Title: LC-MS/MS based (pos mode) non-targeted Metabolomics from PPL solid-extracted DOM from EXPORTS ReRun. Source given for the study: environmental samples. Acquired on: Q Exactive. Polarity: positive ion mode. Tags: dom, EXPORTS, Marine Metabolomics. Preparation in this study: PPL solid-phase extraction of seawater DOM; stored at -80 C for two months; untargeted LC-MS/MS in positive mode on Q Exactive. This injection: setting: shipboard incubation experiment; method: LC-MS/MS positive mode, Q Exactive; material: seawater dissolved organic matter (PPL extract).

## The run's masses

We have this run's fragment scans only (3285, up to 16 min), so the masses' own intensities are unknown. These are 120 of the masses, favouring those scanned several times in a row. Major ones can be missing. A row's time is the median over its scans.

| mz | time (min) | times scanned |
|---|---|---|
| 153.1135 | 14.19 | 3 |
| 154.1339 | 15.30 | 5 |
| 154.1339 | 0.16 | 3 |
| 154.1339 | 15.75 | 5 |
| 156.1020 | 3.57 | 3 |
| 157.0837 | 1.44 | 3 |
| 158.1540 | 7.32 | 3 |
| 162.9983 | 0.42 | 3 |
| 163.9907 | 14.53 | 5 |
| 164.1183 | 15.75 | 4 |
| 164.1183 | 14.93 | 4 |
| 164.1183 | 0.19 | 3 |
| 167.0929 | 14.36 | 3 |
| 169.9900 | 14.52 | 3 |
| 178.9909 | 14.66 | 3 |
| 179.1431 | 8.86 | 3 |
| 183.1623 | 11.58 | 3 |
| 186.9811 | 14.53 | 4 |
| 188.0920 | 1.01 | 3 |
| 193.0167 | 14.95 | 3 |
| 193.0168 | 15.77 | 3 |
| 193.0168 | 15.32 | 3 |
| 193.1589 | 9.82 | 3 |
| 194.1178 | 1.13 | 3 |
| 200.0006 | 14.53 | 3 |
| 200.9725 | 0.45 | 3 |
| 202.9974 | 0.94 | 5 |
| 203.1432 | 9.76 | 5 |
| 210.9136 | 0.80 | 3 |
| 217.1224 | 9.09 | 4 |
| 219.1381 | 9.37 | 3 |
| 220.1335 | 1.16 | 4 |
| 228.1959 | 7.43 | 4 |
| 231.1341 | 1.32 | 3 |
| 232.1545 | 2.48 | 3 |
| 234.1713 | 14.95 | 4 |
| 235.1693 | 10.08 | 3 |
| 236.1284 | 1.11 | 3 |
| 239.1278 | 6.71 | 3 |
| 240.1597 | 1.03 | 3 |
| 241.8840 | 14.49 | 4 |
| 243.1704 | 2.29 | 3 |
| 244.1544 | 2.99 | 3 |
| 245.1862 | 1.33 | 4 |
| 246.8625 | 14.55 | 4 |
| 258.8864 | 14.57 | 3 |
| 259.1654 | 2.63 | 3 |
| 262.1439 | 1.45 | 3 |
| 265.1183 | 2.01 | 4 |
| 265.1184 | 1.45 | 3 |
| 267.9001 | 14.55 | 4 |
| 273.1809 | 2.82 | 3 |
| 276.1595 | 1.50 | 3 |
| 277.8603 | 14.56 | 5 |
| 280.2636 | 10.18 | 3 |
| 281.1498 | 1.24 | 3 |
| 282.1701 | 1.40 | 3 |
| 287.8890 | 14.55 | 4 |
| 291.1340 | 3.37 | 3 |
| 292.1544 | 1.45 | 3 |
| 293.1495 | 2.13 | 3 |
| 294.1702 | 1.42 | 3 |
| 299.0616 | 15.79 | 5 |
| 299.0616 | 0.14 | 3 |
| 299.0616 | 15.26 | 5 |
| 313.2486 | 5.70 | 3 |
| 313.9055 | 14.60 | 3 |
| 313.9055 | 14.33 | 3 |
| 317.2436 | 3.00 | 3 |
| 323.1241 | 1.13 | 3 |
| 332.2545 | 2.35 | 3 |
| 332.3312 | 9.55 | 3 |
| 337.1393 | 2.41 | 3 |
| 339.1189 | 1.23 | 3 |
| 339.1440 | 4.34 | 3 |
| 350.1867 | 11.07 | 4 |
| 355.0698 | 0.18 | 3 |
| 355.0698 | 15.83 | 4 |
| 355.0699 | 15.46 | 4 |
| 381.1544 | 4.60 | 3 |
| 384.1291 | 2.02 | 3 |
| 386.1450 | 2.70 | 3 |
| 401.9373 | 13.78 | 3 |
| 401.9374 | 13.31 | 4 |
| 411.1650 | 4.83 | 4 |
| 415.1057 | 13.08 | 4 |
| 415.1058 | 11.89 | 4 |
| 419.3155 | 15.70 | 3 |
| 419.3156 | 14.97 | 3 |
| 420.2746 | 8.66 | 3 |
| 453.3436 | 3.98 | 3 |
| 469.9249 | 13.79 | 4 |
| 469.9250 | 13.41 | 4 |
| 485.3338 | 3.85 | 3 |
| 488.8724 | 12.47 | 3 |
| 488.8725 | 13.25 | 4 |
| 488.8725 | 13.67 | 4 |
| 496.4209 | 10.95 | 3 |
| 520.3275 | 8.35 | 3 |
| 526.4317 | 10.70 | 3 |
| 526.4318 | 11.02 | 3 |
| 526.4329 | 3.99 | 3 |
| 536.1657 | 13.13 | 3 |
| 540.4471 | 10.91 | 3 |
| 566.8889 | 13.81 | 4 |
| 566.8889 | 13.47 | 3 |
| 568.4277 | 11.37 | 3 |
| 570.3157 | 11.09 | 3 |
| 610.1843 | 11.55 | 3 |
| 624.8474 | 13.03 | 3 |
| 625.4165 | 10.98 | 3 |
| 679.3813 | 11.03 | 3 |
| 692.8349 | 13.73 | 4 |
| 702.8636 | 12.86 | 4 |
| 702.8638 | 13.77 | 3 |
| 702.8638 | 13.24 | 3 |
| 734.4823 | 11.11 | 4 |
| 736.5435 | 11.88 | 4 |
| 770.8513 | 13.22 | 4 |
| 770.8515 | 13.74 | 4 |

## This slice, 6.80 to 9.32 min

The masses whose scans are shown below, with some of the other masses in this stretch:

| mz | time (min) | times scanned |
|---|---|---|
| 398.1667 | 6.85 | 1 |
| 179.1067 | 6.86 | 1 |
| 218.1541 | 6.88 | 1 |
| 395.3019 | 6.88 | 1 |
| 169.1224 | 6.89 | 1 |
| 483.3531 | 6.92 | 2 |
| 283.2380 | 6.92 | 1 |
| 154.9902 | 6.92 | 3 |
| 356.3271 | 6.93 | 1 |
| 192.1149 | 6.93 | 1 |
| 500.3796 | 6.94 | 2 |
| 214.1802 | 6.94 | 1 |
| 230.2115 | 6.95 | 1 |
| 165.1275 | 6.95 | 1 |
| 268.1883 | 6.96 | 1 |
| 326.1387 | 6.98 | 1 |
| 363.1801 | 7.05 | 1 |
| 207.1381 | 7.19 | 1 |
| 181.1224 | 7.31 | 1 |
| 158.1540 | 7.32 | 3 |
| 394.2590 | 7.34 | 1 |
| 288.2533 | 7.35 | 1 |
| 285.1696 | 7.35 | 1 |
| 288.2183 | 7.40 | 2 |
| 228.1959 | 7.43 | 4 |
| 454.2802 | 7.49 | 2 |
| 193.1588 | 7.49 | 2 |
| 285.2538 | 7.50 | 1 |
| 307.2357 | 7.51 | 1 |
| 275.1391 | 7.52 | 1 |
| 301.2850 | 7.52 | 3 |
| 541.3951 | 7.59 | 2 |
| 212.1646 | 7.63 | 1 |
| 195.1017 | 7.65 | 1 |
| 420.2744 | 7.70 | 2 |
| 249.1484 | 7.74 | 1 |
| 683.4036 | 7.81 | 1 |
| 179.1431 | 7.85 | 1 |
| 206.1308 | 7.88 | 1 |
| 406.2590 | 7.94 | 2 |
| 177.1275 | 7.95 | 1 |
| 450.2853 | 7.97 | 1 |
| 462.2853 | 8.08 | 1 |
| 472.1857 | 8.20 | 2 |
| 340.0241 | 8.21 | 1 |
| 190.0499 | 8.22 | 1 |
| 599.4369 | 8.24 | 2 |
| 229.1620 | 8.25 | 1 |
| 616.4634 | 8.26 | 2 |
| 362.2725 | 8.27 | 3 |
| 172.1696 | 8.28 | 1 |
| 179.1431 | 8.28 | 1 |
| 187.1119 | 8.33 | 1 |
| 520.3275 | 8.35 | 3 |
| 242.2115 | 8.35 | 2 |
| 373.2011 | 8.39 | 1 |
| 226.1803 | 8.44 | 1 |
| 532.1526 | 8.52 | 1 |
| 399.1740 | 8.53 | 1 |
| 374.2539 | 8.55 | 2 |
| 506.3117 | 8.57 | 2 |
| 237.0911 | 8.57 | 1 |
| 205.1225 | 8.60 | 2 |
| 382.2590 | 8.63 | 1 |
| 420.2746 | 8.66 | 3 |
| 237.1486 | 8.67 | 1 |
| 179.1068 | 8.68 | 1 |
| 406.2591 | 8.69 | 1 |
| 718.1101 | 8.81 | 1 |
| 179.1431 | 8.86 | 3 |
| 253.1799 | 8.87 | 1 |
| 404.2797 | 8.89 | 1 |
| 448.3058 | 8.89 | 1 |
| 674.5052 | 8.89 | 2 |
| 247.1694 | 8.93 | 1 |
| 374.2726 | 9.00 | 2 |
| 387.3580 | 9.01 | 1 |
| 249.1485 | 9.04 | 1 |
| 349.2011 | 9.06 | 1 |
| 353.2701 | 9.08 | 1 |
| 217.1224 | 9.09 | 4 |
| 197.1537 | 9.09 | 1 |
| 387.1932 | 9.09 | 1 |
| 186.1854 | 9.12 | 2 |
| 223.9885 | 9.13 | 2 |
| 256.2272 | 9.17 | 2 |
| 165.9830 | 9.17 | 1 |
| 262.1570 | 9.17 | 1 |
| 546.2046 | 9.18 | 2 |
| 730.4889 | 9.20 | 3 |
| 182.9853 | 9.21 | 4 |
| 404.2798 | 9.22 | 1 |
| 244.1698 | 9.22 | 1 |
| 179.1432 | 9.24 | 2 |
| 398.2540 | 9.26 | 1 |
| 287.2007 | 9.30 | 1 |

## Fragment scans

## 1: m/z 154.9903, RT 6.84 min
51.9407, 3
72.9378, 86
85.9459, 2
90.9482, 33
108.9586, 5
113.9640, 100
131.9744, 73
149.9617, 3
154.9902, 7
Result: Reads as inorganic or metal-containing ion. Estimated probability 0.80.

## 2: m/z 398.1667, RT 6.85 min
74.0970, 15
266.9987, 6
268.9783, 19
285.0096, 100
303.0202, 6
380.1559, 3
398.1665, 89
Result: Reads as siloxane background ion. Estimated probability 0.95.

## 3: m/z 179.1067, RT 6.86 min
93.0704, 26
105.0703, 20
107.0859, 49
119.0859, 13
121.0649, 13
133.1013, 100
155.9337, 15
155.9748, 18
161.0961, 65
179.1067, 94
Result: C11H15O2+; most likely C11H14O2 as [M+H]+. No structure assigned. Estimated probability 0.77.
Assigned peaks: m/z 179.1067 C11H15O2+ precursor; m/z 161.0961 C11H13O+ (loss of H2O); m/z 133.1013 C10H13+ (loss of CH2O2); m/z 121.0649 C8H9O+ (loss of C3H6O); m/z 119.0859 C9H11+ (loss of C2H4O2); m/z 107.0859 C8H11+ (loss of C3H4O2); m/z 105.0703 C8H9+ (loss of C3H6O2); m/z 93.0704 C7H9+ (loss of C4H6O2)

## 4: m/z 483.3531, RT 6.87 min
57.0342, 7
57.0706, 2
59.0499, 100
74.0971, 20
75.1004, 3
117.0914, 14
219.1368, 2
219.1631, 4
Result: [M+H]+ of C24H50O9; probably PPG (8), CC(O)COC(C)COC(C)COC(C)COC(C)COC(C)COC(C)COC(C)CO or a near isomer. Estimated probability 0.78. Likely class: Organooxygen compounds.
Assigned peaks: m/z 117.0914 C6H13O2+; m/z 59.0499 C3H7O+; m/z 57.0342 C3H5O+
Possible structures for C24H50O9 [M+H]+ (probability): PPG (8), CC(O)COC(C)COC(C)COC(C)COC(C)COC(C)COC(C)COC(C)CO 43%; CC(O)COC(C)COC(C)COC(C)COCC(C)OCC(C)OCC(C)OCC(C)O 6%; not listed 51%

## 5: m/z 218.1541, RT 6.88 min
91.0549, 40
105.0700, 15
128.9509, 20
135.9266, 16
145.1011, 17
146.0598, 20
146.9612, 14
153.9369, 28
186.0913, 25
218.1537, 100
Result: Best ion formula, uncertain: C14H20NO+. The call may need more than this one scan.

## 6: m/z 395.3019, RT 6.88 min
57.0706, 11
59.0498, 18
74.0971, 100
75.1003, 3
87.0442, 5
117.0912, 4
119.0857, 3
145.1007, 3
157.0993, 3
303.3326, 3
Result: Small ions: 74.0971 C4H12N+. Ranked ion formulas (unconfirmed): C21H39N4O3+ 0.11. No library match.

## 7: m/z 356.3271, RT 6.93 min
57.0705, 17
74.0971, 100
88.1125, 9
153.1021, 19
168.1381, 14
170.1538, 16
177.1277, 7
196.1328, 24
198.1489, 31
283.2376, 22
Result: Small ions: 88.1125 C5H14N+, 74.0971 C4H12N+, 57.0705 C4H9+. Ranked ion formulas (unconfirmed): C20H42N3O2+ 0.41. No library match.

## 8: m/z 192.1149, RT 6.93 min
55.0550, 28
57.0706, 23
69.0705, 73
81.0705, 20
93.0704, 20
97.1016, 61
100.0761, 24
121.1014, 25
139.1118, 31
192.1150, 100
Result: Best ion formula, uncertain: C9H19ClNO+. The call may need more than this one scan. Estimated probability 0.84.
Assigned peaks: m/z 192.1150 C9H19ClNO+ precursor; m/z 100.0761 C5H10NO+ (loss of C4H9Cl); m/z 97.1016 C7H13+ (loss of C2H6ClNO); m/z 93.0704 C7H9+; m/z 81.0705 C6H9+; m/z 69.0705 C5H9+; m/z 57.0706 C4H9+; m/z 55.0550 C4H7+
Possible structures for C9H18ClNO [M+H]+ (probability): N-(4-chlorobutyl)pentanamide, CCCCC(=O)NCCCCCl 31%; N-(4-chlorobutyl)-3-methylbutanamide, CC(C)CC(=O)NCCCCCl 13%; not listed 56%

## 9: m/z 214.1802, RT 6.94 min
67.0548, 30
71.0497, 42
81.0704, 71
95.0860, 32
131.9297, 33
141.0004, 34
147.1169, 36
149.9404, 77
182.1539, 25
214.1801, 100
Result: C12H24NO2+; most likely C12H23NO2 as [M+H]+. No structure assigned. Estimated probability 0.91.
Assigned peaks: m/z 214.1801 C12H24NO2+ precursor; m/z 182.1539 C11H20NO+ (loss of CH4O); m/z 147.1169 C11H15+; m/z 95.0860 C7H11+; m/z 81.0704 C6H9+; m/z 71.0497 C4H7O+; m/z 67.0548 C5H7+
Possible structures for C12H23NO2 [M+H]+ (probability): methyl 11-aminoundec-9-enoate, COC(=O)CCCCCCCC=CCN 23%; not listed 77%

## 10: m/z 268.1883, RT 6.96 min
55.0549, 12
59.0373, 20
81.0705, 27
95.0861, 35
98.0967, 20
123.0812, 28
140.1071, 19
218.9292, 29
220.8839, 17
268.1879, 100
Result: Small ions: 98.0967 C6H12N+. No formula scored well. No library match.

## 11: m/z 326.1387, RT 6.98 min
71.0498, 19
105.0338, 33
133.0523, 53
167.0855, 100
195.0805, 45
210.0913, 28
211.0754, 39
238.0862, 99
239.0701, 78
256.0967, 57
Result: C19H20NO4+; most likely C19H19NO4 as [M+H]+. No structure assigned. Estimated probability 0.85.
Assigned peaks: m/z 256.0967 C15H14NO3+ (loss of C4H6O); m/z 239.0701 C15H11O3+ (loss of C4H9NO); m/z 238.0862 C15H12NO2+ (loss of C4H8O2); m/z 211.0754 C14H11O2+; m/z 210.0913 C14H12NO+; m/z 195.0805 C14H11O+; m/z 167.0855 C13H11+; m/z 133.0523 C8H7NO+•; m/z 105.0338 C7H5O+; m/z 71.0498 C4H7O+

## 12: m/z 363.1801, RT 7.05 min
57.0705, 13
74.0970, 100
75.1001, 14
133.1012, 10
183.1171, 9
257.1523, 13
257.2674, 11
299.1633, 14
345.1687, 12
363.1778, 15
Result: C20H27O6+; most likely C20H26O6 as [M+H]+. No structure assigned. Some main peaks are unassigned, so the spectrum may be mixed.

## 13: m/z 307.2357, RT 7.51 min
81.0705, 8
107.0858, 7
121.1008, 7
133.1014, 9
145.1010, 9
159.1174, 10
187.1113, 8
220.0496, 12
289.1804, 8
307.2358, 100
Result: C16H32N2NaO2+; most likely C16H32N2O2 as [M+Na]+. No structure assigned. This ion alone may not settle the call. Estimated probability 0.83.
Assigned peaks: m/z 307.2358 C16H32N2NaO2+ precursor; m/z 159.1174 C12H15+; m/z 145.1010 C11H13+; m/z 133.1014 C10H13+; m/z 121.1008 C9H13+; m/z 107.0858 C8H11+; m/z 81.0705 C6H9+

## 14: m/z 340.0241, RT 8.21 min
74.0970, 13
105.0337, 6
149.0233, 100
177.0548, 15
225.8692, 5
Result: Small ions: 149.0233 C8H5O3+, 74.0970 C4H12N+. No formula scored well. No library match.

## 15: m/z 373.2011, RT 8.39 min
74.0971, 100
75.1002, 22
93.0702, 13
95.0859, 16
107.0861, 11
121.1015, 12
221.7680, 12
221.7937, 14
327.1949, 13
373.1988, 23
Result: Best ion formula, uncertain: C22H29O5+. Some main peaks are unassigned, so the spectrum may be mixed.

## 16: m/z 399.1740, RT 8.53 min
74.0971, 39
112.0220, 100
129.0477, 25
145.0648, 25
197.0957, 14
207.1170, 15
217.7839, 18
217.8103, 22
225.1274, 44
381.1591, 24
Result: Small ions: 145.0648 C10H9O+, 74.0971 C4H12N+. Ranked ion formulas (unconfirmed): C22H27N2O3S+ 0.34. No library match.

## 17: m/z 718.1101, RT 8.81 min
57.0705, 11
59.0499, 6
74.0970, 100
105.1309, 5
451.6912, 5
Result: Small ions: 74.0970 C4H12N+. Ranked ion formulas (unconfirmed): C27H28NO22+ 0.39. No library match.

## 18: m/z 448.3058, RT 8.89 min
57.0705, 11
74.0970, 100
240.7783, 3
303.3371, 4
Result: Best ion formula, uncertain: C26H42NO5+. Estimated probability 0.66.
Assigned peaks: m/z 74.0970 C4H12N+; m/z 57.0705 C4H9+

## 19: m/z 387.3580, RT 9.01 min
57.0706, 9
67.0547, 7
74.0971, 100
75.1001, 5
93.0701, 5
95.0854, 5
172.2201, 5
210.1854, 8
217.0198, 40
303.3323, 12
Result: Small ions: 95.0854 C7H11+, 74.0971 C4H12N+, 67.0547 C5H7+. No formula scored well. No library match.

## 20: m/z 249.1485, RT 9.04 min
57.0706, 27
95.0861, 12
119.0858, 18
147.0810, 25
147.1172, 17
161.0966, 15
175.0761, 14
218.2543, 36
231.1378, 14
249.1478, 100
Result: Ion formula C15H21O3+; adduct and structure open. Estimated probability 1.00.
Assigned peaks: m/z 249.1478 C15H21O3+ precursor; m/z 231.1378 C15H19O2+ (loss of H2O); m/z 175.0761 C11H11O2+ (loss of C4H10O); m/z 161.0966 C11H13O+ (loss of C4H8O2); m/z 147.1172 C11H15+; m/z 147.0810 C10H11O+; m/z 119.0858 C9H11+; m/z 95.0861 C7H11+; m/z 57.0706 C4H9+

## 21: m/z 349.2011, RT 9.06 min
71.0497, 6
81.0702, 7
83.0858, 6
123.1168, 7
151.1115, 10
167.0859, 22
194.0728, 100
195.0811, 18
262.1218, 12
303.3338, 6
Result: Best ion formula, uncertain: C20H29O5+. Some main peaks are unassigned, so the spectrum may be mixed.

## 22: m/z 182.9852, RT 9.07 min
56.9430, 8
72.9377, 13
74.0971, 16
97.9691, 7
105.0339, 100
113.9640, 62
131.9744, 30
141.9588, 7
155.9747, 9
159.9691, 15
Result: Reads as inorganic or metal-containing ion. Estimated probability 0.80.

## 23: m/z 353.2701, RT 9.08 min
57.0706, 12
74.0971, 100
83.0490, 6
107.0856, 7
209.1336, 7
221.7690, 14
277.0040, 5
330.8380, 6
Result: Small ions: 107.0856 C8H11+, 83.0490 C5H7O+, 74.0971 C4H12N+. Ranked ion formulas (unconfirmed): C22H33N4+ 0.45. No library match.

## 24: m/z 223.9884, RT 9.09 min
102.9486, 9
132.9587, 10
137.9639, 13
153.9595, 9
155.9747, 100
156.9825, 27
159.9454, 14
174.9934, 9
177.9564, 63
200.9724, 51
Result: Reads as inorganic or metal-containing ion. Estimated probability 0.80.

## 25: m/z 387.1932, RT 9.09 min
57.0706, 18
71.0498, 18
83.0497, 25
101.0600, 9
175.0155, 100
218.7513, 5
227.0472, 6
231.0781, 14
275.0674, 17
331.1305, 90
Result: Best ion formula, uncertain: C21H27N2O5+. Estimated probability 0.75.
Assigned peaks: m/z 331.1305 C17H19N2O5+ (loss of C4H8); m/z 275.0674 C13H11N2O5+; m/z 101.0600 C5H9O2+; m/z 83.0497 C5H7O+; m/z 71.0498 C4H7O+; m/z 57.0706 C4H9+

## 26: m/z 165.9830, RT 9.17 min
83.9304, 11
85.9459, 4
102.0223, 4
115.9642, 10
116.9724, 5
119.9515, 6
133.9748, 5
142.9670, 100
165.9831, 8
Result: Reads as inorganic or metal-containing ion. Estimated probability 0.80.

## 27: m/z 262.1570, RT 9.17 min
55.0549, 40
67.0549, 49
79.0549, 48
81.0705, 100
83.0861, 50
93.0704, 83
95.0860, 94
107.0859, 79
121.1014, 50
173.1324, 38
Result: Small ions: 121.1014 C9H13+, 107.0859 C8H11+, 95.0860 C7H11+, 93.0704 C7H9+, 83.0861 C6H11+, 81.0705 C6H9+, 79.0549 C6H7+. No formula scored well. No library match.

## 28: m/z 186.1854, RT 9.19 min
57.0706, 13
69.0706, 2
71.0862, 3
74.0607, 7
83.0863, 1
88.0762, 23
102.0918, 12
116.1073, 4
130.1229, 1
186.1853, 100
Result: [M+H]+ of C11H23NO; probably undecanamide, CCCCCCCCCCC(N)=O or a near isomer. Estimated probability 0.73.
Assigned peaks: m/z 186.1853 C11H24NO+ precursor; m/z 130.1229 C7H16NO+ (loss of C4H8); m/z 116.1073 C6H14NO+ (loss of C5H10); m/z 102.0918 C5H12NO+ (loss of C6H12); m/z 88.0762 C4H10NO+ (loss of C7H14); m/z 83.0863 C6H11+; m/z 74.0607 C3H8NO+; m/z 71.0862 C5H11+; m/z 69.0706 C5H9+; m/z 57.0706 C4H9+

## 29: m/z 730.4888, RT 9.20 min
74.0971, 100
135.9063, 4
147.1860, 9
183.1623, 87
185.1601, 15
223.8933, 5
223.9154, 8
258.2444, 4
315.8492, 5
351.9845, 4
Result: Small ions: 74.0971 C4H12N+. Ranked ion formulas (unconfirmed): C42H68NO9+ 0.37. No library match.

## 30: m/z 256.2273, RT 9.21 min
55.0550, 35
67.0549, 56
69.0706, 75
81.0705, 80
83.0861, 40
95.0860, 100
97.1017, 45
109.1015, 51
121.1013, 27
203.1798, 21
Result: C15H30NO2+; most likely C15H26O2 as [M+NH4]+. No structure assigned. Estimated probability 0.88.
Assigned peaks: m/z 203.1798 C15H23+ (loss of 2 H2O + NH3); m/z 121.1013 C9H13+; m/z 109.1015 C8H13+; m/z 97.1017 C7H13+; m/z 95.0860 C7H11+; m/z 83.0861 C6H11+; m/z 81.0705 C6H9+; m/z 69.0706 C5H9+; m/z 67.0549 C5H7+; m/z 55.0550 C4H7+

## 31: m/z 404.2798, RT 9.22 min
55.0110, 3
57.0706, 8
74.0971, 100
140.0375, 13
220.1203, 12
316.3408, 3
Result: Best ion formula, uncertain: C24H38NO4+. This ion alone may not settle the call. Estimated probability 0.70.
Assigned peaks: m/z 74.0971 C4H12N+; m/z 57.0706 C4H9+

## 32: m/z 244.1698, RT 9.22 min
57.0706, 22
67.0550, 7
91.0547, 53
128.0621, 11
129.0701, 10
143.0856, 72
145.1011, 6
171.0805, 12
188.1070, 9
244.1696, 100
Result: Tentatively Isobutylphendienamide, CC(C)CNC(=O)C=CC=CCc1ccccc1 (C16H21NO, [M+H]+). Estimated probability 0.63.
Assigned peaks: m/z 244.1696 C16H22NO+ precursor; m/z 188.1070 C12H14NO+ (loss of C4H8); m/z 171.0805 C12H11O+ (loss of C4H11N); m/z 145.1011 C11H13+ (loss of C5H9NO); m/z 143.0856 C11H11+; m/z 129.0701 C10H9+; m/z 128.0621 C10H8+•; m/z 91.0547 C7H7+; m/z 67.0550 C5H7+; m/z 57.0706 C4H9+
Possible structures for C16H21NO [M+H]+ (probability): Isobutylphendienamide, CC(C)CNC(=O)C=CC=CCc1ccccc1 63%; not listed 37%

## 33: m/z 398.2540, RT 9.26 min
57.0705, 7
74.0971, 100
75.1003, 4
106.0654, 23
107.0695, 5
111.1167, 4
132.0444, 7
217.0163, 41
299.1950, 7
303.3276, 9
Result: Small ions: 132.0444 C8H6NO+, 106.0654 C7H8N+, 74.0971 C4H12N+, 57.0705 C4H9+. No formula scored well. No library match.

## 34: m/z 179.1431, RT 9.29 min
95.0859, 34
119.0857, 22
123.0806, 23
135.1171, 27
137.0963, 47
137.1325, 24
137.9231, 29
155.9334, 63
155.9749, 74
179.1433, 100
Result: C12H19O+; most likely C12H18O as [M+H]+. No structure assigned. Estimated probability 0.82.
Assigned peaks: m/z 179.1433 C12H19O+ precursor; m/z 137.1325 C10H17+ (loss of C2H2O); m/z 137.0963 C9H13O+ (loss of C3H6); m/z 135.1171 C10H15+ (loss of C2H4O); m/z 123.0806 C8H11O+ (loss of C4H8); m/z 119.0857 C9H11+ (loss of C3H8O); m/z 95.0859 C7H11+ (loss of C5H8O)

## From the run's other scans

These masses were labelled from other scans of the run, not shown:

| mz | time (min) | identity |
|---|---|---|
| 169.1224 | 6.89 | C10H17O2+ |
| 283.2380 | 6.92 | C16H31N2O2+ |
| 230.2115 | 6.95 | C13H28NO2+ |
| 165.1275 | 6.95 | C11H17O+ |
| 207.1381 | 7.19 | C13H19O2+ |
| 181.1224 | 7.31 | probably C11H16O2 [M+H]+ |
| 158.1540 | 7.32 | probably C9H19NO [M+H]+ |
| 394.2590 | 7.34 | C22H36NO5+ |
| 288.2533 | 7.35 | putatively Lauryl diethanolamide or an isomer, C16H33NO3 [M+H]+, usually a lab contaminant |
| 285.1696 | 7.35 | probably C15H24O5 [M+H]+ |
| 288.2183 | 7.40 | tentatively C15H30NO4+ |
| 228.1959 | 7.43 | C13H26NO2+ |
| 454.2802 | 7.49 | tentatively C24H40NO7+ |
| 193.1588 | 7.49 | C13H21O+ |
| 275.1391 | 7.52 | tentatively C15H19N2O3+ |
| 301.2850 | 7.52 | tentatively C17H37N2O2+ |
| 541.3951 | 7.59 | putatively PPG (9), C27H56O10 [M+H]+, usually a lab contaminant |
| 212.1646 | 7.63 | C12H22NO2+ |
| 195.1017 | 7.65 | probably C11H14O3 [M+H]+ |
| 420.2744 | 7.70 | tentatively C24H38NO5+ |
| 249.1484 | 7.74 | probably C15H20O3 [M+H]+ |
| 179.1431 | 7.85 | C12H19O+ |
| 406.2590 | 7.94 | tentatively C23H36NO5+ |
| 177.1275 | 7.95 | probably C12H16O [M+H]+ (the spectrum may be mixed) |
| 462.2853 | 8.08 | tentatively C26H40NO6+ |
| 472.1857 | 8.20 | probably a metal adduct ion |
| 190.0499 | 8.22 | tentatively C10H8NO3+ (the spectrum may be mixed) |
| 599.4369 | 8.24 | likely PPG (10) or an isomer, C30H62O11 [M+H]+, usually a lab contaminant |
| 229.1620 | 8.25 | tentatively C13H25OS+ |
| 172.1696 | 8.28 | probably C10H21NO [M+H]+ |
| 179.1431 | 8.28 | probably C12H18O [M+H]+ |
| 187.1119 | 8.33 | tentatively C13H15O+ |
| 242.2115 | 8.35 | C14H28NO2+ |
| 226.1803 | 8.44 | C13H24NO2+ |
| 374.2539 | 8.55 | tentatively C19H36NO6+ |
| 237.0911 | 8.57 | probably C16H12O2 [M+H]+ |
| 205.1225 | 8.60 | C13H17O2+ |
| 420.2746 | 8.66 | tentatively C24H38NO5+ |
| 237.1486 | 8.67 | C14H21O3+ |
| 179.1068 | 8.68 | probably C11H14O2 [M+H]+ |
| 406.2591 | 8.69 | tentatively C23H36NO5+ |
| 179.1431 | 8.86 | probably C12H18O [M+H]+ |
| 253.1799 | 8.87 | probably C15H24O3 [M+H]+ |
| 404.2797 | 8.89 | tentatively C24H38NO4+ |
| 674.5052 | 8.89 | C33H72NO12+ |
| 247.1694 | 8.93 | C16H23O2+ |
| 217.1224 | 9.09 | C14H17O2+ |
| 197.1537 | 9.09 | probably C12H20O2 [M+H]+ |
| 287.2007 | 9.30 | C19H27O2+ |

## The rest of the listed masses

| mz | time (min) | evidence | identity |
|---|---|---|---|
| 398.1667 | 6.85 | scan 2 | probably a siloxane background ion |
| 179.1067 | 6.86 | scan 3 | probably C11H14O2 [M+H]+ |
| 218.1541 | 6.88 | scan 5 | tentatively C14H20NO+ |
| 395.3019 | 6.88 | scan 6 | unassigned |
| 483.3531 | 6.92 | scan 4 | likely PPG (8) or an isomer, C24H50O9 [M+H]+, usually a lab contaminant |
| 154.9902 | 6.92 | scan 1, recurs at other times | probably an inorganic or metal-containing ion (perhaps background, or a peak's tail) |
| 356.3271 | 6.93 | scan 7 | unassigned |
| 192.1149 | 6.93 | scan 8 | tentatively C9H19ClNO+ |
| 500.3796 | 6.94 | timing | probably [M+NH4]+ of the molecule that gives 483.3531 (likely PPG (8) or an isomer), usually a lab contaminant |
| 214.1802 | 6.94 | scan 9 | probably C12H23NO2 [M+H]+ |
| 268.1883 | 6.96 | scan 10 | unassigned |
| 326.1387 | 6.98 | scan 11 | probably C19H19NO4 [M+H]+ |
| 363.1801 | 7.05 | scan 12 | probably C20H26O6 [M+H]+ (the spectrum may be mixed) |
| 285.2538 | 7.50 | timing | probably [M+H]+ of the molecule that gives 307.2357 (C16H32N2O2) |
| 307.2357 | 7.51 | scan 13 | probably C16H32N2O2 [M+Na]+ |
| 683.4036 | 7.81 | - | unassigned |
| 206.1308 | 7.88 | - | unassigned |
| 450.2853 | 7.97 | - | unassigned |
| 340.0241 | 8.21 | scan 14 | unassigned |
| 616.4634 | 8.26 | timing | probably [M+NH4]+ of the molecule that gives 599.4369 (likely PPG (10) or an isomer), usually a lab contaminant |
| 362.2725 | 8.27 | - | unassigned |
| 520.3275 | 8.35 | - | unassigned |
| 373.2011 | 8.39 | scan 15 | tentatively C22H29O5+ (the spectrum may be mixed) |
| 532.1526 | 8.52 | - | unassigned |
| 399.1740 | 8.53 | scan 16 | unassigned |
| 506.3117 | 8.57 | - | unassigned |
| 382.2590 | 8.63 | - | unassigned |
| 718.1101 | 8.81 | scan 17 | unassigned |
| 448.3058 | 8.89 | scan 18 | tentatively C26H42NO5+ |
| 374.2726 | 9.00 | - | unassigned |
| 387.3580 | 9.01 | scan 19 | unassigned |
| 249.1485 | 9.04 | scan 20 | C15H21O3+ |
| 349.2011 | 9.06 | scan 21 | tentatively C20H29O5+ (the spectrum may be mixed) |
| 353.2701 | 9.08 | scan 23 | unassigned |
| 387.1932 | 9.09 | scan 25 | tentatively C21H27N2O5+ |
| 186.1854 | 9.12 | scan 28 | likely undecanamide or an isomer, C11H23NO [M+H]+ |
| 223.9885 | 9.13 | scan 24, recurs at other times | probably an inorganic or metal-containing ion (perhaps background, or a peak's tail) |
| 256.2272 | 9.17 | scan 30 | probably C15H26O2 [M+NH4]+ |
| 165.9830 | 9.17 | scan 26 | probably an inorganic or metal-containing ion |
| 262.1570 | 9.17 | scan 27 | unassigned |
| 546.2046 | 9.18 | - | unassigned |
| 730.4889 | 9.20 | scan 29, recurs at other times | unassigned (perhaps background, or a peak's tail) |
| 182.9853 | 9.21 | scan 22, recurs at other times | probably an inorganic or metal-containing ion (perhaps background, or a peak's tail) |
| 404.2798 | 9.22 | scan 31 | tentatively C24H38NO4+ |
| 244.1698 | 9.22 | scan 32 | tentatively Isobutylphendienamide, C16H21NO [M+H]+ |
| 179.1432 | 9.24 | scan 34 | probably C12H18O [M+H]+ |
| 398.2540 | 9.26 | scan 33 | unassigned |

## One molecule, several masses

- At 6.92 min, 2 masses probably come from one molecule, likely PPG (8) or an isomer (C24H50O9), usually a lab contaminant: 483.3531 [M+H]+ and 500.3796 [M+NH4]+.
- At 7.51 min, 2 masses probably come from one molecule, C16H32N2O2: 307.2357 [M+Na]+ and 285.2538 [M+H]+.
- At 8.24 min, 2 masses probably come from one molecule, likely PPG (10) or an isomer (C30H62O11), usually a lab contaminant: 599.4369 [M+H]+ and 616.4634 [M+NH4]+.